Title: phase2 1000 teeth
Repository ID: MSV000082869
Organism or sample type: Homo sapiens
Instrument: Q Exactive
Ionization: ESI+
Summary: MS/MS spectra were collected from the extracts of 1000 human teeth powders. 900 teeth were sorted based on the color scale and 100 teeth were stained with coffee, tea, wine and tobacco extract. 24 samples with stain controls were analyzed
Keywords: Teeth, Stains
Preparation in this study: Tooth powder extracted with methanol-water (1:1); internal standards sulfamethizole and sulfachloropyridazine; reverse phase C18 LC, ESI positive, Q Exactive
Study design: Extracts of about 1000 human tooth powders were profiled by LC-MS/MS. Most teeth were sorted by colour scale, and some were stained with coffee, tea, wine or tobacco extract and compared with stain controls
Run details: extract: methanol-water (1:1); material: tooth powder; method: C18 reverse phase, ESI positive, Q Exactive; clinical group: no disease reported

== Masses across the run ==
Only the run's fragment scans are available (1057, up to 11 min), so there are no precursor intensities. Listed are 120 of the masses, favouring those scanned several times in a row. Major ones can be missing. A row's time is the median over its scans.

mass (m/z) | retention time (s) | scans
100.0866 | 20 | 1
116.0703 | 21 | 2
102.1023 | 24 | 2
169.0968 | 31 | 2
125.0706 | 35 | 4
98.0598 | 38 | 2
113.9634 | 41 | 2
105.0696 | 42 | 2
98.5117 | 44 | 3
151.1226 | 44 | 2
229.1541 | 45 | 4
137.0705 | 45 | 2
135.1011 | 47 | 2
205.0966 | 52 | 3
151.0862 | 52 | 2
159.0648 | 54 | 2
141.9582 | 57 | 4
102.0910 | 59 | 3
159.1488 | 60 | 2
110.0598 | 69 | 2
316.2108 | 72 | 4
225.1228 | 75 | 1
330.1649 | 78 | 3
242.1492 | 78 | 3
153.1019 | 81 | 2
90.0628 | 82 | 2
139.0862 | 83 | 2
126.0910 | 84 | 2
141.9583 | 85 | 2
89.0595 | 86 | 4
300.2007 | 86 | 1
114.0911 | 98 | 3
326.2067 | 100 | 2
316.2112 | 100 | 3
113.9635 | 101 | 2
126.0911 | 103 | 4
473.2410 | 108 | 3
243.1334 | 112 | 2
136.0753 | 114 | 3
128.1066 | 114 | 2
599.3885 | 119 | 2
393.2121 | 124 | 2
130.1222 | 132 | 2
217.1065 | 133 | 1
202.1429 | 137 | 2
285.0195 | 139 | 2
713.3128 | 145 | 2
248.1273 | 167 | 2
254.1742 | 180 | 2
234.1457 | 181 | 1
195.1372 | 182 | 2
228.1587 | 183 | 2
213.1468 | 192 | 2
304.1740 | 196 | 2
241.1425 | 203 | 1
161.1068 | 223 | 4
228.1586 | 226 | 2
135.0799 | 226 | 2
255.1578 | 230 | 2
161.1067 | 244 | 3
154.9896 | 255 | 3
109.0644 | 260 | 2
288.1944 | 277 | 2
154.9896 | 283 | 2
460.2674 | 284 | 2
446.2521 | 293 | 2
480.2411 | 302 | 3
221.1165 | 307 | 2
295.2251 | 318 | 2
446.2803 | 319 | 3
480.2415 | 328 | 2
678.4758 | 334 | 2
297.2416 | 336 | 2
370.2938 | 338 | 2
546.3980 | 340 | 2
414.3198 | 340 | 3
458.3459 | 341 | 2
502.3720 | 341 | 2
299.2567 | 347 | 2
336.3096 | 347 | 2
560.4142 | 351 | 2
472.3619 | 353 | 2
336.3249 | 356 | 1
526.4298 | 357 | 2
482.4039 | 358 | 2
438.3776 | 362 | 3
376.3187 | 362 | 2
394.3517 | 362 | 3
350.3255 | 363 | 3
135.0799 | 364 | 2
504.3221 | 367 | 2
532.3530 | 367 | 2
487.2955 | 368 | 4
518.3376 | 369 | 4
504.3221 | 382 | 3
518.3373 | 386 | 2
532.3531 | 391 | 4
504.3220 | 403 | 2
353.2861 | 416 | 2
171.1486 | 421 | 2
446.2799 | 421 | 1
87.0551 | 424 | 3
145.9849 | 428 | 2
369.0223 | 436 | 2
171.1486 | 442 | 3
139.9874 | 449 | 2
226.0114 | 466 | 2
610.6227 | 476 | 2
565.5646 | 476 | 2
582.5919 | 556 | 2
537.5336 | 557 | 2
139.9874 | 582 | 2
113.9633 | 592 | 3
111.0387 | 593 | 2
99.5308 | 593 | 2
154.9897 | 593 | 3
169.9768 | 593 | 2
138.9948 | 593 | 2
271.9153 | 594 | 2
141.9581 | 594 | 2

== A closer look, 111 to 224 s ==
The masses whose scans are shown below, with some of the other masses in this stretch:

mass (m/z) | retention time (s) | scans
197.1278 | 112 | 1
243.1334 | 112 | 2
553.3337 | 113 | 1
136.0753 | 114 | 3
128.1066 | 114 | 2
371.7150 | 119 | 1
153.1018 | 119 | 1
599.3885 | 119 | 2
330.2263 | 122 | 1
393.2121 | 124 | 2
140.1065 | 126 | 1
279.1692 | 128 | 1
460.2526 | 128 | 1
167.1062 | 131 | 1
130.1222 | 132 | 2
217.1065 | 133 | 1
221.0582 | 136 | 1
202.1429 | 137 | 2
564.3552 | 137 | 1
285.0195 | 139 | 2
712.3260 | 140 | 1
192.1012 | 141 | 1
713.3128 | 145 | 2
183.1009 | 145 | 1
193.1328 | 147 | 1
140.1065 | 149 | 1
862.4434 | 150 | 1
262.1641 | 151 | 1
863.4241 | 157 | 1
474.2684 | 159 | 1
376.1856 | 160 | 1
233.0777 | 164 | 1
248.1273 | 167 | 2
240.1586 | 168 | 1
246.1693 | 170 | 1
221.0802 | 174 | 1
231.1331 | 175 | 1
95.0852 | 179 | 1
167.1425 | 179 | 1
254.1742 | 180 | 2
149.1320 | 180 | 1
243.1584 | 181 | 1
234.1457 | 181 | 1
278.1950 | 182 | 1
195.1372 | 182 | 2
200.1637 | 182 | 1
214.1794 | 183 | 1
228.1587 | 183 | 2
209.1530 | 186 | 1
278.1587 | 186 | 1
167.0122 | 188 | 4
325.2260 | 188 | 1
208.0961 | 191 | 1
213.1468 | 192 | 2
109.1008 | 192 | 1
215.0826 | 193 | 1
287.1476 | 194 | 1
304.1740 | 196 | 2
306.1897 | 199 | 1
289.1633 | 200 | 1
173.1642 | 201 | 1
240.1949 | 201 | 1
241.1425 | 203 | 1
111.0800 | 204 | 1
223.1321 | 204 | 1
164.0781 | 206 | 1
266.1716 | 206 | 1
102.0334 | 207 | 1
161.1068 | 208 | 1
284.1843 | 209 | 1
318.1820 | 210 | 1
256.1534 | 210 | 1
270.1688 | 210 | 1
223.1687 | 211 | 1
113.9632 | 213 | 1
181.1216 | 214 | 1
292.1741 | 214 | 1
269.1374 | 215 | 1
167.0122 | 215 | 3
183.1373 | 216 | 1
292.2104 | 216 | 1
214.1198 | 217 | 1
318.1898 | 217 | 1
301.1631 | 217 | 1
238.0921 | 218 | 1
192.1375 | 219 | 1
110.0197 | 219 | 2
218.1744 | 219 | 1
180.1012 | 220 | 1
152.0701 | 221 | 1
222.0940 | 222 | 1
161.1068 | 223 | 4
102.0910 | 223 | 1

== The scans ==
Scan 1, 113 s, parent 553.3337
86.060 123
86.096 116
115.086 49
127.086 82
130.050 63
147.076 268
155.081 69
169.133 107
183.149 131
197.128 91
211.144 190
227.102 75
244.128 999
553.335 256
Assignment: Ion C26H45N6O7+, likely [M+H]+ of C26H44N6O7; structure open.
Chance of each structure for C26H44N6O7 [M+H]+:
  CC(C)CC(N)C(=O)N1CCCC1C(=O)NC(C(=O)N1CCCC1C(=O)NC(CCC(N)=O)C(=O)O)C(C)C, p=0.54
  something else, p=0.46
Peak assignments:
  m/z 553.335 C26H45N6O7+ (precursor)
  m/z 244.128 C10H18N3O4+
  m/z 211.144 C11H19N2O2+
  m/z 197.128 C10H17N2O2+
  m/z 183.149 C10H19N2O+
  m/z 169.133 C9H17N2O+
  m/z 155.081 C7H11N2O2+
  m/z 147.076 C5H11N2O3+
  m/z 130.050 C5H8NO3+
  m/z 127.086 C6H11N2O+
  m/z 115.086 C5H11N2O+
  m/z 86.096 C5H12N+
  m/z 86.060 C4H8NO+

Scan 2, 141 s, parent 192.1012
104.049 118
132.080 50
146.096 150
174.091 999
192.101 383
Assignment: Ion formula C11H14NO2+; adduct and structure open.
Peak assignments:
  m/z 192.101 C11H14NO2+ (precursor)
  m/z 174.091 C11H12NO+ (H2O lost)
  m/z 146.096 C10H12N+ (CH2O2 lost)
  m/z 132.080 C9H10N+ (C2H4O2 lost)
  m/z 104.049 C7H6N+ (C4H8O2 lost)

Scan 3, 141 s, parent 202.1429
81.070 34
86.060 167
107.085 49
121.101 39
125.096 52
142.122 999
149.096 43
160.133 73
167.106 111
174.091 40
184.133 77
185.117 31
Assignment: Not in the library, but it fragments like Imagabalin (CCCC(C)CC(N)CC(=O)O) offset by +27.9949 = +CO. Likely C10H19NO3, observed as [M+H]+. The formula is firmer than the structure.
Peak assignments:
  m/z 167.106 C10H15O2+ (H2O + NH3 lost)
  m/z 149.096 C10H13O+ (2 H2O + NH3 lost)
  m/z 142.122 C8H16NO+ (C2H4O2 lost)
  m/z 125.096 C8H13O+ (C2H7NO2 lost)
  m/z 121.101 C9H13+
  m/z 81.070 C6H9+

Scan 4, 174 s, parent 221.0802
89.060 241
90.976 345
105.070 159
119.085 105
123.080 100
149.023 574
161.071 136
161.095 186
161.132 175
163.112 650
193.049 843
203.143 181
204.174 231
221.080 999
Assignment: Ion formula C12H13O4+; adduct and structure open.
Peak assignments:
  m/z 221.080 C12H13O4+ (precursor)
  m/z 193.049 C10H9O4+ (C2H4 lost)
  m/z 149.023 C8H5O3+ (C4H8O lost)
  m/z 123.080 C8H11O+ (C4H2O3 lost)
  m/z 119.085 C9H11+
  m/z 105.070 C8H9+
  m/z 89.060 C4H9O2+

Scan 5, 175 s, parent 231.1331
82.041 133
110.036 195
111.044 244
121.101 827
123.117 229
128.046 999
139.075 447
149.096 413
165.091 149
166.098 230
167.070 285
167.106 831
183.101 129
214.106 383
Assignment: Ion C10H19N2O4+, likely [M+NH4]+ of C10H15NO4; structure open.
Peak assignments:
  m/z 214.106 C10H16NO4+ (NH3 lost)
  m/z 167.070 C9H11O3+
  m/z 139.075 C8H11O2+ (C2H8N2O2 lost)
  m/z 123.117 C9H15+
  m/z 121.101 C9H13+
  m/z 111.044 C6H7O2+
  m/z 110.036 C6H6O2+•

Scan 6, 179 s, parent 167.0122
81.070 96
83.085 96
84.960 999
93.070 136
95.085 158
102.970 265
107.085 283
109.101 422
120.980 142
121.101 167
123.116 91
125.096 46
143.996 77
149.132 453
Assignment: Probably not a sample metabolite as such: calcium adduct ion, CaC5H7N2O2+.

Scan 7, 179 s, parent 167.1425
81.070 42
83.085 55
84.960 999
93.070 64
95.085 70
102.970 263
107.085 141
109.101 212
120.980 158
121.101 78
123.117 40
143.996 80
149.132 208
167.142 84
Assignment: Ion formula C11H19O+; adduct and structure open. Much of the strong signal is not assigned to this ion.

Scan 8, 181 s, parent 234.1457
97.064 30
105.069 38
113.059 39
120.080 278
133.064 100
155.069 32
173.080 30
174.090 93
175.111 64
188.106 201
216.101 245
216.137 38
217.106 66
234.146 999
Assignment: Ion formula C12H21NNaO2+; adduct and structure open. This ion alone may not settle the call.

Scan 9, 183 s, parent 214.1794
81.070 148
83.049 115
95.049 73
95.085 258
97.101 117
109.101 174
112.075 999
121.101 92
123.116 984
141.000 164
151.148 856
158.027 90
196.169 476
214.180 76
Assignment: Ion formula C12H24NO2+; adduct and structure open.
Peak assignments:
  m/z 214.180 C12H24NO2+ (precursor)
  m/z 196.169 C12H22NO+ (H2O lost)
  m/z 151.148 C11H19+ (CH5NO2 lost)
  m/z 123.116 C9H15+ (C3H9NO2 lost)
  m/z 121.101 C9H13+
  m/z 112.075 C6H10NO+
  m/z 109.101 C8H13+
  m/z 97.101 C7H13+
  m/z 95.085 C7H11+
  m/z 95.049 C6H7O+
  m/z 83.049 C5H7O+
  m/z 81.070 C6H9+

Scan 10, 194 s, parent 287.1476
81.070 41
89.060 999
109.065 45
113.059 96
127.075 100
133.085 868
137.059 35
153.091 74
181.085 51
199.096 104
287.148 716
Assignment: The ion is best explained as C14H23O6+.
Peak assignments:
  m/z 287.148 C14H23O6+ (precursor)
  m/z 199.096 C10H15O4+ (C4H8O2 lost)
  m/z 181.085 C10H13O3+
  m/z 153.091 C9H13O2+
  m/z 133.085 C6H13O3+
  m/z 127.075 C7H11O2+
  m/z 113.059 C6H9O2+
  m/z 109.065 C7H9O+
  m/z 89.060 C4H9O2+
  m/z 81.070 C6H9+

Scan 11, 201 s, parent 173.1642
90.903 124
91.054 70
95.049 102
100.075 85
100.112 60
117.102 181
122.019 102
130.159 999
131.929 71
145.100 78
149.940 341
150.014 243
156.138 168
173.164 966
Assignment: [M+H]+ of C9H20N2O; best candidate, uncertain: 1,1-dibutylurea, CCCCN(CCCC)C(N)=O. Class: Organic carbonic acids and derivatives.
Chance of each structure for C9H20N2O [M+H]+:
  1,1-dibutylurea, CCCCN(CCCC)C(N)=O, p=0.52
  something else, p=0.48
Peak assignments:
  m/z 173.164 C9H21N2O+ (precursor)
  m/z 156.138 C9H18NO+ (NH3 lost)
  m/z 130.159 C8H20N+ (HNCO lost)
  m/z 117.102 C5H13N2O+ (C4H8 lost)
  m/z 100.112 C6H14N+ (C3H7NO lost)
  m/z 100.075 C5H10NO+ (C4H11N lost)
  m/z 95.049 C6H7O+
  m/z 91.054 C7H7+

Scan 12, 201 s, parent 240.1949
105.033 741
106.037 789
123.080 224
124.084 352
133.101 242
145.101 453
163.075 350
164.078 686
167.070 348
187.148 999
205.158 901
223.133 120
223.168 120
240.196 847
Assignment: Ion C14H26NO2+, likely [M+NH4]+ of C14H22O2; structure open.
Peak assignments:
  m/z 240.196 C14H26NO2+ (precursor)
  m/z 223.168 C14H23O2+ (NH3 lost)
  m/z 205.158 C14H21O+ (H2O + NH3 lost)
  m/z 187.148 C14H19+ (2 H2O + NH3 lost)
  m/z 145.101 C11H13+
  m/z 123.080 C8H11O+
  m/z 105.033 C7H5O+

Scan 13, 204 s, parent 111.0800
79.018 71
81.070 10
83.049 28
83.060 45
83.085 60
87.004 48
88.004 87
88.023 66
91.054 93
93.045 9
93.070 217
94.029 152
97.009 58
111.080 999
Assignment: Ion C7H11O+, likely [M+H]+ of C7H10O; structure open.

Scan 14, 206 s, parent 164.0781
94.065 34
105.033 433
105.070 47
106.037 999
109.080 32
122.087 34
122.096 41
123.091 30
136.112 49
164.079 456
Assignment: Ion formula C10H11O2+; adduct and structure open. What was isolated is the M+1 isotope of that ion.

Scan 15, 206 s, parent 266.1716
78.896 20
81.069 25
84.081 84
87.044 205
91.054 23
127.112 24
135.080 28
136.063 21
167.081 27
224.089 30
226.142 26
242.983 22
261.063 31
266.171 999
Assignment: Small ions: 127.112 C8H15O+, 87.044 C4H7O2+, 84.081 C5H10N+, 81.069 C6H9+. Possible markers: 84.081 (lysine or pipecolate immonium).

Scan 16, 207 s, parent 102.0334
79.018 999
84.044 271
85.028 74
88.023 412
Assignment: Tentative composition C7H4N+. This ion alone may not settle the call. Much of the strong signal is not assigned to this ion.

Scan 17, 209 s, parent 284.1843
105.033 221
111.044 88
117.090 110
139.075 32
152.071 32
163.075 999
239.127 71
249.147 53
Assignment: Tentative composition C15H26NO4+. Much of the strong signal is not assigned to this ion.

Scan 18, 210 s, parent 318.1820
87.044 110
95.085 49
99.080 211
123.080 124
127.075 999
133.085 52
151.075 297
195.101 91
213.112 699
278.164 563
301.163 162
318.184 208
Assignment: Small ions: 133.085 C6H13O3+, 127.075 C7H11O2+, 123.080 C8H11O+, 99.080 C6H11O+, 87.044 C4H7O2+.

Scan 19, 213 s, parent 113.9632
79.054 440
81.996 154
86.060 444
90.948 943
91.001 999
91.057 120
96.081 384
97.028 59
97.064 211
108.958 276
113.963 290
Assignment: Unknown.

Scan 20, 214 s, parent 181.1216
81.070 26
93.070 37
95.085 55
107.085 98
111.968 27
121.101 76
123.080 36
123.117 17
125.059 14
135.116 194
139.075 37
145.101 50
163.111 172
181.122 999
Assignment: Putatively Dihydroactinidiolide (C11H16O2, [M+H]+): CC1(C)CCCC2(C)OC(=O)C=C12. (Organoheterocyclic compounds > Benzofurans).
Peak assignments:
  m/z 181.122 C11H17O2+ (precursor)
  m/z 163.111 C11H15O+ (H2O lost)
  m/z 145.101 C11H13+ (2 H2O lost)
  m/z 139.075 C8H11O2+ (C3H6 lost)
  m/z 135.116 C10H15+ (CH2O2 lost)
  m/z 125.059 C7H9O2+ (C4H8 lost)
  m/z 123.080 C8H11O+ (C3H6O lost)
  m/z 121.101 C9H13+ (C2H4O2 lost)
  m/z 107.085 C8H11+ (C3H6O2 lost)
  m/z 95.085 C7H11+ (C4H6O2 lost)
  m/z 93.070 C7H9+ (C4H8O2 lost)
  m/z 81.070 C6H9+

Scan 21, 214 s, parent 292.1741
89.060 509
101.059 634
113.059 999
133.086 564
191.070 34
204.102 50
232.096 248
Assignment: Tentative composition C13H26NO6+.
Peak assignments:
  m/z 204.102 C12H14NO2+
  m/z 133.086 C6H13O3+
  m/z 113.059 C6H9O2+
  m/z 101.059 C5H9O2+
  m/z 89.060 C4H9O2+

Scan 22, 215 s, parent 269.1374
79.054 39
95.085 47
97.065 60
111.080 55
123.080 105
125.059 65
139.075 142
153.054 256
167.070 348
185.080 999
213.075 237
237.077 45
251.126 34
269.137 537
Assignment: Ion formula C14H21O5+; adduct and structure open.
Peak assignments:
  m/z 269.137 C14H21O5+ (precursor)
  m/z 213.075 C10H13O5+ (C4H8 lost)
  m/z 185.080 C9H13O4+ (C5H8O lost)
  m/z 167.070 C9H11O3+
  m/z 153.054 C8H9O3+
  m/z 139.075 C8H11O2+
  m/z 125.059 C7H9O2+
  m/z 123.080 C8H11O+
  m/z 111.080 C7H11O+
  m/z 97.065 C6H9O+
  m/z 95.085 C7H11+

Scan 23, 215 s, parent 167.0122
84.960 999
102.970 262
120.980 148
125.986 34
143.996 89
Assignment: Reads as inorganic or metal-containing ion.

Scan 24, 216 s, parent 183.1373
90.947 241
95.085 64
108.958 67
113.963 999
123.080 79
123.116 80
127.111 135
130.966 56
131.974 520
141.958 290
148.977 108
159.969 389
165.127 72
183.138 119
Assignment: Ion C11H19O2+, likely [M+H]+ of C11H18O2; structure open. Much of the strong signal is not assigned to this ion.

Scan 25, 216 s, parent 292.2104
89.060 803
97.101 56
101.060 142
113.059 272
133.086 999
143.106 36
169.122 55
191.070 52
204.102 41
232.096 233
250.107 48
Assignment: Tentative composition C14H30NO5+.
Peak assignments:
  m/z 133.086 C6H13O3+
  m/z 113.059 C6H9O2+
  m/z 101.060 C5H9O2+
  m/z 97.101 C7H13+
  m/z 89.060 C4H9O2+

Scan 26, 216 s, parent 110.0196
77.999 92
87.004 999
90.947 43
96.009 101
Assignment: Reads as inorganic or metal-containing ion. A better scan would help confirm this.

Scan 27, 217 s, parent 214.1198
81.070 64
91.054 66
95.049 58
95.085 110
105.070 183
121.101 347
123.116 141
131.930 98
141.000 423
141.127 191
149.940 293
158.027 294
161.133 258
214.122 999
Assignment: Small ions: 161.133 C12H17+, 141.127 C9H17O+, 123.116 C9H15+, 121.101 C9H13+, 105.070 C8H9+, 95.085 C7H11+, 95.049 C6H7O+, 91.054 C7H7+, 81.070 C6H9+. Possible markers: 91.054 (benzyl or tropylium).

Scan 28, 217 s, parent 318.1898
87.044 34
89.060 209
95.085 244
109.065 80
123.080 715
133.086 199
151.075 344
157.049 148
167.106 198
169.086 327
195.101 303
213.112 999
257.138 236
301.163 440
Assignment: Ion C15H28NO6+, likely [M+NH4]+ of C15H24O6; structure open.
Peak assignments:
  m/z 301.163 C15H25O6+ (NH3 lost)
  m/z 257.138 C13H21O5+ (C2H7NO lost)
  m/z 213.112 C11H17O4+
  m/z 169.086 C9H13O3+
  m/z 167.106 C10H15O2+
  m/z 157.049 C7H9O4+
  m/z 151.075 C9H11O2+
  m/z 133.086 C6H13O3+
  m/z 123.080 C8H11O+
  m/z 109.065 C7H9O+
  m/z 95.085 C7H11+
  m/z 89.060 C4H9O2+

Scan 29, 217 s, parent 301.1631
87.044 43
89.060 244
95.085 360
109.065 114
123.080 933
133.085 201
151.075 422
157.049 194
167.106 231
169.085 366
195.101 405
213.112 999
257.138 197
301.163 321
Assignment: Comes out with scan 28, and together they fit one molecule, C15H24O6, as [M+NH4]+ there and [M+H]+ here. The ion is then C15H25O6+.
Peak assignments:
  m/z 301.163 C15H25O6+ (precursor)
  m/z 257.138 C13H21O5+ (C2H4O lost)
  m/z 213.112 C11H17O4+ (C4H8O2 lost)
  m/z 195.101 C11H15O3+
  m/z 169.085 C9H13O3+
  m/z 167.106 C10H15O2+
  m/z 157.049 C7H9O4+
  m/z 151.075 C9H11O2+
  m/z 133.085 C6H13O3+
  m/z 123.080 C8H11O+
  m/z 109.065 C7H9O+
  m/z 95.085 C7H11+
  m/z 89.060 C4H9O2+
  m/z 87.044 C4H7O2+

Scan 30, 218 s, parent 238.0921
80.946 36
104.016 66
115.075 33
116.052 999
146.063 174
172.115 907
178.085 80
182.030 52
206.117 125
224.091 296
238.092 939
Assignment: Candidate ion formulas, none certain: C9H20NO2S2+ 0.67. Top candidate: [M+H]+ of C9H19NO2S2. If C9H20NO2S2+: fragments: 182.030 C5H12NO2S2+, 172.115 C9H18NS+, 146.063 C6H12NOS+, 116.052 C5H10NS+, 104.016 C3H6NOS+.

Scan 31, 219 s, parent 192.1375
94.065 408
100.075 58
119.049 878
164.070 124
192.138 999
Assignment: Ion C12H18NO+, likely [M+H]+ of C12H17NO; structure open. A better scan would help confirm this.
Peak assignments:
  m/z 192.138 C12H18NO+ (precursor)
  m/z 119.049 C8H7O+ (C4H11N lost)
  m/z 100.075 C5H10NO+ (C7H8 lost)
  m/z 94.065 C6H8N+ (C6H10O lost)

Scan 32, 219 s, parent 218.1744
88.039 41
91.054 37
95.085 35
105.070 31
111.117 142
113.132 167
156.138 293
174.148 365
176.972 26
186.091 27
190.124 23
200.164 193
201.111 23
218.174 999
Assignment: Ion C11H24NO3+, likely [M+H]+ of C11H23NO3; structure open.
Peak assignments:
  m/z 218.174 C11H24NO3+ (precursor)
  m/z 200.164 C11H22NO2+ (H2O lost)
  m/z 174.148 C9H20NO2+ (C2H4O lost)
  m/z 156.138 C9H18NO+ (C2H6O2 lost)
  m/z 113.132 C8H17+
  m/z 111.117 C8H15+
  m/z 105.070 C8H9+
  m/z 95.085 C7H11+
  m/z 91.054 C7H7+
  m/z 88.039 C3H6NO2+

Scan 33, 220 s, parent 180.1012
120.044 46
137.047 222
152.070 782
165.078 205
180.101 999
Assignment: [M+H]+ of C10H13NO2; best candidate, uncertain: ethyl 4-(methylamino)benzoate, CCOC(=O)c1ccc(NC)cc1. Class: Benzene and substituted derivatives.
Chance of each structure for C10H13NO2 [M+H]+:
  ethyl 4-(methylamino)benzoate, CCOC(=O)c1ccc(NC)cc1, p=0.54
  something else, p=0.46
Peak assignments:
  m/z 180.101 C10H14NO2+ (precursor)
  m/z 165.078 C9H11NO2+•
  m/z 152.070 C8H10NO2+ (C2H4 lost)
  m/z 137.047 C7H7NO2+•
  m/z 120.044 C7H6NO+ (C3H8O lost)

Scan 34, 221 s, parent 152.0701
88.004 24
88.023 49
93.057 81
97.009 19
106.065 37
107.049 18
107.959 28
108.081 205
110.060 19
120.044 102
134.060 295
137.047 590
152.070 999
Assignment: Ion formula C8H10NO2+; adduct and structure open. Class: Benzene and substituted derivatives. May be an in-source fragment.
Peak assignments:
  m/z 152.070 C8H10NO2+ (precursor)
  m/z 137.047 C7H7NO2+•
  m/z 134.060 C8H8NO+ (H2O lost)
  m/z 120.044 C7H6NO+ (CH4O lost)
  m/z 108.081 C7H10N+ (CO2 lost)
  m/z 106.065 C7H8N+ (CH2O2 lost)
  m/z 93.057 C6H7N+•

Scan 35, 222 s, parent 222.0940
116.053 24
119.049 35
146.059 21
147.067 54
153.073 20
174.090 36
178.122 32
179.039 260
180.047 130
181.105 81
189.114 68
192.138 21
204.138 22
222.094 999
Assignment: Ion C12H16NOS+, likely [M+H]+ of C12H15NOS; structure open.
Peak assignments:
  m/z 222.094 C12H16NOS+ (precursor)
  m/z 189.114 C12H15NO+•
  m/z 180.047 C9H10NOS+ (C3H6 lost)
  m/z 179.039 C9H9NOS+•
  m/z 178.122 C11H16NO+ (CS lost)
  m/z 174.090 C11H12NO+ (CH4S lost)
  m/z 153.073 C9H13S+ (C3H3NO lost)
  m/z 147.067 C9H9NO+•
  m/z 146.059 C9H8NO+ (C3H8S lost)
  m/z 119.049 C8H7O+
  m/z 116.053 C5H10NS+

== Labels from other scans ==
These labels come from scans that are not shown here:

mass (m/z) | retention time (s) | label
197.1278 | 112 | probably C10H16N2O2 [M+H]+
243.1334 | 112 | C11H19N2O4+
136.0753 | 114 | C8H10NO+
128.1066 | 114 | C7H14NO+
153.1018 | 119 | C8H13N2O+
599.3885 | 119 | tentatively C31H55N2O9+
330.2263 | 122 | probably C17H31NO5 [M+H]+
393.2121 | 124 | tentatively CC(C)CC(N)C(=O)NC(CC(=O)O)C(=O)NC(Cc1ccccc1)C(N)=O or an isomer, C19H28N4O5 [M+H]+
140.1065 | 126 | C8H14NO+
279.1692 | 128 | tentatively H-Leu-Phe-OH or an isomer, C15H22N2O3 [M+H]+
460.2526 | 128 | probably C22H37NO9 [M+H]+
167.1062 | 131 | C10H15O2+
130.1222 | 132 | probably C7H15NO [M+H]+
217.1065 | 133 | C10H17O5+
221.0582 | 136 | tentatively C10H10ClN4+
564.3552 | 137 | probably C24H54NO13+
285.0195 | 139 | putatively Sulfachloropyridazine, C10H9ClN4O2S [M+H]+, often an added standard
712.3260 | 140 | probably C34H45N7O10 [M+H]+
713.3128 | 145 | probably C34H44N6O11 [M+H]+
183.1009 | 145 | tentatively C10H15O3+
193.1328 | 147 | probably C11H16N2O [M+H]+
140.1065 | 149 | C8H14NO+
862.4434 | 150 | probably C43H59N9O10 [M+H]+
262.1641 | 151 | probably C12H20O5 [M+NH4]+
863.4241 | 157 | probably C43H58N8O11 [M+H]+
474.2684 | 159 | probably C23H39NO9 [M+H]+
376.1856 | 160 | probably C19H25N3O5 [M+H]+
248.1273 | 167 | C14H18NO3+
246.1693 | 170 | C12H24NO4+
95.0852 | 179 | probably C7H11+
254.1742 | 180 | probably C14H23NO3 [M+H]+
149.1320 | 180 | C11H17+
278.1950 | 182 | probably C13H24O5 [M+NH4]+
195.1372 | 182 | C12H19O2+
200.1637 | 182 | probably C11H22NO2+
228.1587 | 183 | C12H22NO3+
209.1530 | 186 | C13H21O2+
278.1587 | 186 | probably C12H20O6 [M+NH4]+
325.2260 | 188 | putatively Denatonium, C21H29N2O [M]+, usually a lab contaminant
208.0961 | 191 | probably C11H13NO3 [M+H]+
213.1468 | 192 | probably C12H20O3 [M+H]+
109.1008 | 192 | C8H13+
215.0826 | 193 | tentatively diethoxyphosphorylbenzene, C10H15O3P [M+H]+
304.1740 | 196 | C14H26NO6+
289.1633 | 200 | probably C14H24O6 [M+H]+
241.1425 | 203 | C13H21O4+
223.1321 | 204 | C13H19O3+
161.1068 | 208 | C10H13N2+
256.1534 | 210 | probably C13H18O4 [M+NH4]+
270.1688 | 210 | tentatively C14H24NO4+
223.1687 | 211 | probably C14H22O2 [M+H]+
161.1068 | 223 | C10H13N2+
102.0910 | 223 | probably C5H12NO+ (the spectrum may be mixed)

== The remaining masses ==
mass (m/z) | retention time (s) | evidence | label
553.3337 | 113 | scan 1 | probably C26H44N6O7 [M+H]+
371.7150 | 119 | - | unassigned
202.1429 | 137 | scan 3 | probably C10H19NO3 [M+H]+
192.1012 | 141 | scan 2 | C11H14NO2+
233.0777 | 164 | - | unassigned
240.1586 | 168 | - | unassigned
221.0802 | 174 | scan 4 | C12H13O4+
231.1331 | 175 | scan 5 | probably C10H15NO4 [M+NH4]+
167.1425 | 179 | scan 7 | probably C11H19O+ (the spectrum may be mixed)
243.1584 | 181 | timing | probably [M+H-H2O]+ of the molecule that gives 278.1950 (C13H24O5)
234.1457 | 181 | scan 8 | probably C12H21NNaO2+
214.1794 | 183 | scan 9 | C12H24NO2+
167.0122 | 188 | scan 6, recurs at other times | probably a calcium adduct ion (perhaps background, or a peak's tail)
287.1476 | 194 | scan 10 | C14H23O6+
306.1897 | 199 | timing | probably [M+NH4]+ of the molecule that gives 289.1633 (C14H24O6)
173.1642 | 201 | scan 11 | tentatively 1,1-dibutylurea, C9H20N2O [M+H]+
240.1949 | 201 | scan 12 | probably C14H22O2 [M+NH4]+
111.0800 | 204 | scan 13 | probably C7H10O [M+H]+
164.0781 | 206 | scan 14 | perhaps an isotope peak of C10H11O2+
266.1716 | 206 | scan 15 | unassigned
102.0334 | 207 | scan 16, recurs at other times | tentatively C7H4N+ (the spectrum may be mixed) (perhaps background, or a peak's tail)
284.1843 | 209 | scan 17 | tentatively C15H26NO4+ (the spectrum may be mixed)
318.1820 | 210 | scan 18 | unassigned
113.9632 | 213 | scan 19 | unassigned
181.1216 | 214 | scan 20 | putatively Dihydroactinidiolide, C11H16O2 [M+H]+
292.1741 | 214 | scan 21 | tentatively C13H26NO6+
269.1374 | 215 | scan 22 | C14H21O5+
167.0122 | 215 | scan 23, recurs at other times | probably an inorganic or metal-containing ion (perhaps background, or a peak's tail)
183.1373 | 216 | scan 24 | probably C11H18O2 [M+H]+ (the spectrum may be mixed)
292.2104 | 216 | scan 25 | tentatively C14H30NO5+
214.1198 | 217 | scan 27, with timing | probably [M+Na]+ of the molecule that gives 192.1375 (C12H17NO)
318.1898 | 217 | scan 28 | probably C15H24O6 [M+NH4]+
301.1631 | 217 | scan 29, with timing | probably [M+H]+ of the molecule that gives 318.1898 (C15H24O6)
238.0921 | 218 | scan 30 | unassigned
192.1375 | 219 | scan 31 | probably C12H17NO [M+H]+
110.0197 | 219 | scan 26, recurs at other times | probably an inorganic or metal-containing ion (perhaps background, or a peak's tail)
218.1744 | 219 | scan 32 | probably C11H23NO3 [M+H]+
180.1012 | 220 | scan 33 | tentatively ethyl 4-(methylamino)benzoate, C10H13NO2 [M+H]+
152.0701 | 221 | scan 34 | C8H10NO2+
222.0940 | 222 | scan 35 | probably C12H15NOS [M+H]+

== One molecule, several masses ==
- At 182 s, 2 masses probably come from one molecule, C13H24O5: 278.1950 [M+NH4]+ and 243.1584 [M+H-H2O]+.
- At 200 s, 2 masses probably come from one molecule, C14H24O6: 289.1633 [M+H]+ and 306.1897 [M+NH4]+.
- At 217 s, 2 masses probably come from one molecule, C15H24O6: 318.1898 [M+NH4]+ and 301.1631 [M+H]+.
- At 219 s, 2 masses probably come from one molecule, C12H17NO: 192.1375 [M+H]+ and 214.1198 [M+Na]+.